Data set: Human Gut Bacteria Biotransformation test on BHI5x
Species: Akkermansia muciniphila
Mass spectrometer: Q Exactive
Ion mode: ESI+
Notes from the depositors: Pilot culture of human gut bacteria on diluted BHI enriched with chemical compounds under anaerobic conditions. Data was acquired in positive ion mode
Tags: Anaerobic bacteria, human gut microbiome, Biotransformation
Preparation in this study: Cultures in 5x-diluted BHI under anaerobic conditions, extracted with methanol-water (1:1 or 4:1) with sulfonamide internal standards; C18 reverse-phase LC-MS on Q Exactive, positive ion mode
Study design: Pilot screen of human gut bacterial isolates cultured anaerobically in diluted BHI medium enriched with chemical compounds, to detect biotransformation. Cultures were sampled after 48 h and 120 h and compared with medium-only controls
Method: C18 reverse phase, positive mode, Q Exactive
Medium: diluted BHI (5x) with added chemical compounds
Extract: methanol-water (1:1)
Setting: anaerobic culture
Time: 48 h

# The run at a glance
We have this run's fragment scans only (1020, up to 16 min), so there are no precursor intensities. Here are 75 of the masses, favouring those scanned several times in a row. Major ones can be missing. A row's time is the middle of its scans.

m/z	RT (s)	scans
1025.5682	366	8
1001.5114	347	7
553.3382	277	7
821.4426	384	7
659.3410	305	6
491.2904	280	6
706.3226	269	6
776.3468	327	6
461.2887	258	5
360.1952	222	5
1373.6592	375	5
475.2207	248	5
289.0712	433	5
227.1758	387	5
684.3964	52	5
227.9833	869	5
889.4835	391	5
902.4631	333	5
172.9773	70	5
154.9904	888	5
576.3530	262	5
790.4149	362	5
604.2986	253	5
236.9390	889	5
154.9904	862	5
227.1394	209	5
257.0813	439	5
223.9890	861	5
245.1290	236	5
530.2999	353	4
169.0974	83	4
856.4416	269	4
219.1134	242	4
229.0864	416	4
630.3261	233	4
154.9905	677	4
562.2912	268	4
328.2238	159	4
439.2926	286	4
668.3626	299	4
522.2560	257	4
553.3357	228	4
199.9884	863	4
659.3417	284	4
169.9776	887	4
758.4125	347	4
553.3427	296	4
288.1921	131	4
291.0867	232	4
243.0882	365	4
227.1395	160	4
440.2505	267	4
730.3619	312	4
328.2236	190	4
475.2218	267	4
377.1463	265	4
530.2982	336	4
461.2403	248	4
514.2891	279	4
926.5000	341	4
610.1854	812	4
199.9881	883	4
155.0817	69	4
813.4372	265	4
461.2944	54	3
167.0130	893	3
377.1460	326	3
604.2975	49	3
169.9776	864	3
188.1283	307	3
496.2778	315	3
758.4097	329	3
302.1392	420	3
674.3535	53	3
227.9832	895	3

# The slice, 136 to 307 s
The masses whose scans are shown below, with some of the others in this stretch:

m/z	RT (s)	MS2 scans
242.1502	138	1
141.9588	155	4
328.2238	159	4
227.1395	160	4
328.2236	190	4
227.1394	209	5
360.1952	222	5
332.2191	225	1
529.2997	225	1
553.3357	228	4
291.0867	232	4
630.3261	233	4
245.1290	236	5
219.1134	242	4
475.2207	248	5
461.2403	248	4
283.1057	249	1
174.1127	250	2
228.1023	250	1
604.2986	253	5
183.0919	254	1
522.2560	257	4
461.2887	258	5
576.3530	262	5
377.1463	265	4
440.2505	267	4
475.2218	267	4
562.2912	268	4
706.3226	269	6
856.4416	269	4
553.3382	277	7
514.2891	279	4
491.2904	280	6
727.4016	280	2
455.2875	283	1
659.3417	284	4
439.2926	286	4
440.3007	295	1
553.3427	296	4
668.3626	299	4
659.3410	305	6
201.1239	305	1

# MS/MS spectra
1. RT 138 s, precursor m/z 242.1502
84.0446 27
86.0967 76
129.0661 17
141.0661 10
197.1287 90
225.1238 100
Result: Tentatively CC(C)CC1NC(=O)C(CCC(N)=O)NC1=O or a related isomer (C11H19N3O3, [M+H]+). Likely class: Carboxylic acids and derivatives.
Fragment ions: 84.0446 C4H6NO+; 86.0967 C5H12N+; 129.0661 C5H9N2O2+; 141.0661 C6H9N2O2+; 197.1287 C10H17N2O2+; 225.1238 C11H17N2O3+

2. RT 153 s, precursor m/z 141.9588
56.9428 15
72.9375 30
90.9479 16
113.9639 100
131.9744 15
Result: Likely inorganic or metal-containing ion.

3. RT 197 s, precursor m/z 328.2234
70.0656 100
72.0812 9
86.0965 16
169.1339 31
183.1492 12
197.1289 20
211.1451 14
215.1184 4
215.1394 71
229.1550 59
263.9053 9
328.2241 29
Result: Tentatively Diprotin B, CC(C)CC(NC(=O)C1CCCN1C(=O)C(N)C(C)C)C(=O)O or a related isomer (C16H29N3O4, [M+H]+). Likely class: Carboxylic acids and derivatives.
Structure candidates for C16H29N3O4 [M+H]+, most likely first: Diprotin B, CC(C)CC(NC(=O)C1CCCN1C(=O)C(N)C(C)C)C(=O)O, p=0.30; CCC(C)C(NC(=O)C1CCCN1C(=O)C(N)C(C)C)C(=O)O, p=0.11; other, p=0.59
Fragment ions: 70.0656 C4H8N+; 72.0812 C4H10N+; 86.0965 C5H12N+; 169.1339 C9H17N2O+; 183.1492 C10H19N2O+; 197.1289 C10H17N2O2+; 211.1451 C11H19N2O2+; 215.1184 C13H15N2O+; 215.1394 C10H19N2O3+; 229.1550 C11H21N2O3+; 328.2241 C16H30N3O4+ (precursor)

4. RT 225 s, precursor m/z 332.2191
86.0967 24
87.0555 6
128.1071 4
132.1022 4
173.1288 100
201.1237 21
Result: Likely formula C15H29N3O5 ([M+H]+, ion C15H30N3O5+).
Structure candidates for C15H29N3O5 [M+H]+, most likely first: Ser-Ile-Ile, CCC(C)C(NC(=O)C(NC(=O)C(N)CO)C(C)CC)C(=O)O, p=0.16; Ser-Ile-Leu, CCC(C)C(NC(=O)C(N)CO)C(=O)NC(CC(C)C)C(=O)O, p=0.10; Ser-Leu-Leu, CC(C)CC(NC(=O)C(CC(C)C)NC(=O)C(N)CO)C(=O)O, p=0.04; Ser-Leu-Ile, CCC(C)C(NC(=O)C(CC(C)C)NC(=O)C(N)CO)C(=O)O, p=0.04; other, p=0.66
Fragment ions: 86.0967 C5H12N+; 87.0555 C3H7N2O+; 128.1071 C7H14NO+; 132.1022 C6H14NO2+; 173.1288 C8H17N2O2+; 201.1237 C9H17N2O3+

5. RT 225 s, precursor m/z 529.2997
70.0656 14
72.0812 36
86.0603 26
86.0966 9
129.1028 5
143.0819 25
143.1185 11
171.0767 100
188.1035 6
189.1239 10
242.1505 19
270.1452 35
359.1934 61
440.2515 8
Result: Likely formula C23H40N6O8 ([M+H]+, ion C23H41N6O8+). Likely class: Carboxylic acids and derivatives.
Fragment ions: 70.0656 C4H8N+; 72.0812 C4H10N+; 86.0603 C4H8NO+; 86.0966 C5H12N+; 129.1028 C6H13N2O+; 143.0819 C6H11N2O2+; 143.1185 C7H15N2O+; 171.0767 C7H11N2O3+; 188.1035 C7H14N3O3+; 189.1239 C8H17N2O3+; 242.1505 C11H20N3O3+; 270.1452 C12H20N3O4+; 359.1934 C15H27N4O6+; 440.2515 C20H34N5O6+

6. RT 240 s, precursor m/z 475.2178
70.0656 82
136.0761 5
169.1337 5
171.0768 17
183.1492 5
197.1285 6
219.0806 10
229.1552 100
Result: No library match. No formula scored well. By mass alone: 171.0768 C7H11N2O3+, 136.0761 C8H10NO+, 70.0656 C4H8N+. Commonly read as 70.0656 (proline immonium), though other structures fit.

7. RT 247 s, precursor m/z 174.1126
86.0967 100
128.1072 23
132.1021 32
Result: Tentatively N-acetyl-l-leucine, CC(=O)NC(CC(C)C)C(=O)O or a related isomer (C8H15NO3, [M+H]+). Likely class: Carboxylic acids and derivatives.
Fragment ions: 86.0967 C5H12N+; 128.1072 C7H14NO+; 132.1021 C6H14NO2+

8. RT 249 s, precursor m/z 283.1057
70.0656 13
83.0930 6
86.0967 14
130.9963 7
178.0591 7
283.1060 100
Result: Best ion formula, uncertain: C14H16N2NaO3+.
Fragment ions: 70.0656 C4H8N+; 86.0967 C5H12N+; 283.1060 C14H16N2NaO3+ (precursor)

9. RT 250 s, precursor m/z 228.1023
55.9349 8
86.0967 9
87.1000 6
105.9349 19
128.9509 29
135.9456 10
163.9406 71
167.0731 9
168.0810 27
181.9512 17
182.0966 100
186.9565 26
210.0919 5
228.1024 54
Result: Composition C14H14NO2+; not identified further. Another ion of the same compound would help confirm this.

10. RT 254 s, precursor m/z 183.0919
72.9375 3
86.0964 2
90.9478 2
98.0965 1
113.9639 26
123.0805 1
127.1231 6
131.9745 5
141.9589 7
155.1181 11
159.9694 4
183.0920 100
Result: Likely inorganic or metal-containing ion. A better scan would help confirm this.

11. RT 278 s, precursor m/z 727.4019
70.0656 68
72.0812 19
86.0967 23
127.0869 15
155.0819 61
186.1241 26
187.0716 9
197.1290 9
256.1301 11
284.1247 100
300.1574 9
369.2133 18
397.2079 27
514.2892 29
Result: Best ion formula, uncertain: C32H55N8O11+.
Fragment ions: 70.0656 C4H8N+; 72.0812 C4H10N+; 86.0967 C5H12N+; 127.0869 C6H11N2O+; 155.0819 C7H11N2O2+; 186.1241 C8H16N3O2+; 187.0716 C7H11N2O4+; 197.1290 C10H17N2O2+; 284.1247 C12H18N3O5+; 300.1574 C14H18N7O+

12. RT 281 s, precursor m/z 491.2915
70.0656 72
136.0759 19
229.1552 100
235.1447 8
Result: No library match. Tentative formulas, best first: C30H39N2O4+, score 0.89. If right, neutral C30H38N2O4, [M+H]+. Assuming C30H39N2O4+: fragment formulas: 235.1447 C13H19N2O2+, 229.1552 C11H21N2O3+, 136.0759 C8H10NO+, 70.0656 C4H8N+.

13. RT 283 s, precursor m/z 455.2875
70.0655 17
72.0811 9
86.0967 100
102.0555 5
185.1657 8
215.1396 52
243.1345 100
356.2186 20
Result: Likely formula C22H38N4O6 ([M+H]+, ion C22H39N4O6+). Likely class: Carboxylic acids and derivatives.
Structure candidates for C22H38N4O6 [M+H]+, most likely first: CCC(C)C1NC(=O)C(CCC(=O)O)NC(=O)C(C(C)CC)NC(=O)C(C(C)C)NC1=O (in silico), p=0.05; CCC(C)C1NC(=O)C(CCC(=O)O)NC(=O)C(C(C)C)NC(=O)C(C(C)CC)NC1=O (in silico), p=0.03; CCC(C)C1NC(=O)C(CCC(=O)O)NC(=O)C(CC(C)C)NC(=O)C(C(C)C)NC1=O (in silico), p=0.03; other, p=0.89
Fragment ions: 70.0655 C4H8N+; 72.0811 C4H10N+; 86.0967 C5H12N+; 102.0555 C4H8NO2+; 185.1657 C10H21N2O+; 215.1396 C10H19N2O3+; 243.1345 C11H19N2O4+; 356.2186 C17H30N3O5+

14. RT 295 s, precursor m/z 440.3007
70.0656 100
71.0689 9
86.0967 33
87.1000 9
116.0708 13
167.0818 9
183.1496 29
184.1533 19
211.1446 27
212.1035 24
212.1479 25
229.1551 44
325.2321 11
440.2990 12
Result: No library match. No formula scored well. By mass alone: 167.0818 C8H11N2O2+, 116.0708 C5H10NO2+, 86.0967 C5H12N+, 70.0656 C4H8N+. Commonly read as 86.0967 (leucine or isoleucine immonium), 70.0656 (proline immonium), though other structures fit.

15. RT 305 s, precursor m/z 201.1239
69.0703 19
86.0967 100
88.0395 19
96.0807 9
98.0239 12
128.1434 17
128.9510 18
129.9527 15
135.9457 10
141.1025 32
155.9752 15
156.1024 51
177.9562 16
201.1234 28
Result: Best ion formula, uncertain: C9H17N2O3+.
Fragment ions: 69.0703 C5H9+; 86.0967 C5H12N+; 88.0395 C3H6NO2+; 96.0807 C6H10N+; 98.0239 C4H4NO2+; 141.1025 C7H13N2O+; 156.1024 C8H14NO2+; 201.1234 C9H17N2O3+ (precursor)

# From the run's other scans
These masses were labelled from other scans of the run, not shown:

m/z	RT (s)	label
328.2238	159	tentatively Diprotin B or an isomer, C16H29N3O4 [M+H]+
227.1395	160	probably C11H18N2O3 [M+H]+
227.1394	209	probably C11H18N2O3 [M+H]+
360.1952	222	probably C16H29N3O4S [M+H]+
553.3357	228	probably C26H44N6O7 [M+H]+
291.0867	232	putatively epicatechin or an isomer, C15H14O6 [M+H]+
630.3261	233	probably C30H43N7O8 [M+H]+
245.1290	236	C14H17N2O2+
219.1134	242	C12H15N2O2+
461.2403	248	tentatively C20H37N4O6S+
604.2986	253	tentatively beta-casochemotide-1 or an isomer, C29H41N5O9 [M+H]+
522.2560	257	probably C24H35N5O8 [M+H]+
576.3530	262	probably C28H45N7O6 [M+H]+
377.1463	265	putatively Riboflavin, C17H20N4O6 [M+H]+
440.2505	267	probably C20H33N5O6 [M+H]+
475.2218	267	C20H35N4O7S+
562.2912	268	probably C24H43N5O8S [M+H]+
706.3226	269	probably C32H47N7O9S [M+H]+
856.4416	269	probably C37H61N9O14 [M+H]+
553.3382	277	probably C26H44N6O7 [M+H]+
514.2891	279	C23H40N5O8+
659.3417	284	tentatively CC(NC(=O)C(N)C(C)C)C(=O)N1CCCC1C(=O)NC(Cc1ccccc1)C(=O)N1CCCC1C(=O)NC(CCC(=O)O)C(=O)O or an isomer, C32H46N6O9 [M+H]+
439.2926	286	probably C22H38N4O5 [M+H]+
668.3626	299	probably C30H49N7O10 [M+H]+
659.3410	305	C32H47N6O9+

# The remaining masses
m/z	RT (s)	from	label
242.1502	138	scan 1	tentatively CC(C)CC1NC(=O)C(CCC(N)=O)NC1=O or an isomer, C11H19N3O3 [M+H]+
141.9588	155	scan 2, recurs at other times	probably an inorganic or metal-containing ion (perhaps background, or a peak's tail)
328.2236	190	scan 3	tentatively Diprotin B or an isomer, C16H29N3O4 [M+H]+
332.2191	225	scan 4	probably C15H29N3O5 [M+H]+
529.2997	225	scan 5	probably C23H40N6O8 [M+H]+
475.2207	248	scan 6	unassigned
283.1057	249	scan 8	tentatively C14H16N2NaO3+
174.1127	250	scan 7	tentatively N-acetyl-l-leucine or an isomer, C8H15NO3 [M+H]+
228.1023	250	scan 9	probably C14H14NO2+
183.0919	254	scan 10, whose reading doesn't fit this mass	unassigned
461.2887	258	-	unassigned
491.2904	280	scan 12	unassigned
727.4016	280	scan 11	tentatively C32H55N8O11+
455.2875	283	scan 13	probably C22H38N4O6 [M+H]+
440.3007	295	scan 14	unassigned
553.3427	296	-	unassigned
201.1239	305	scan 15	tentatively C9H17N2O3+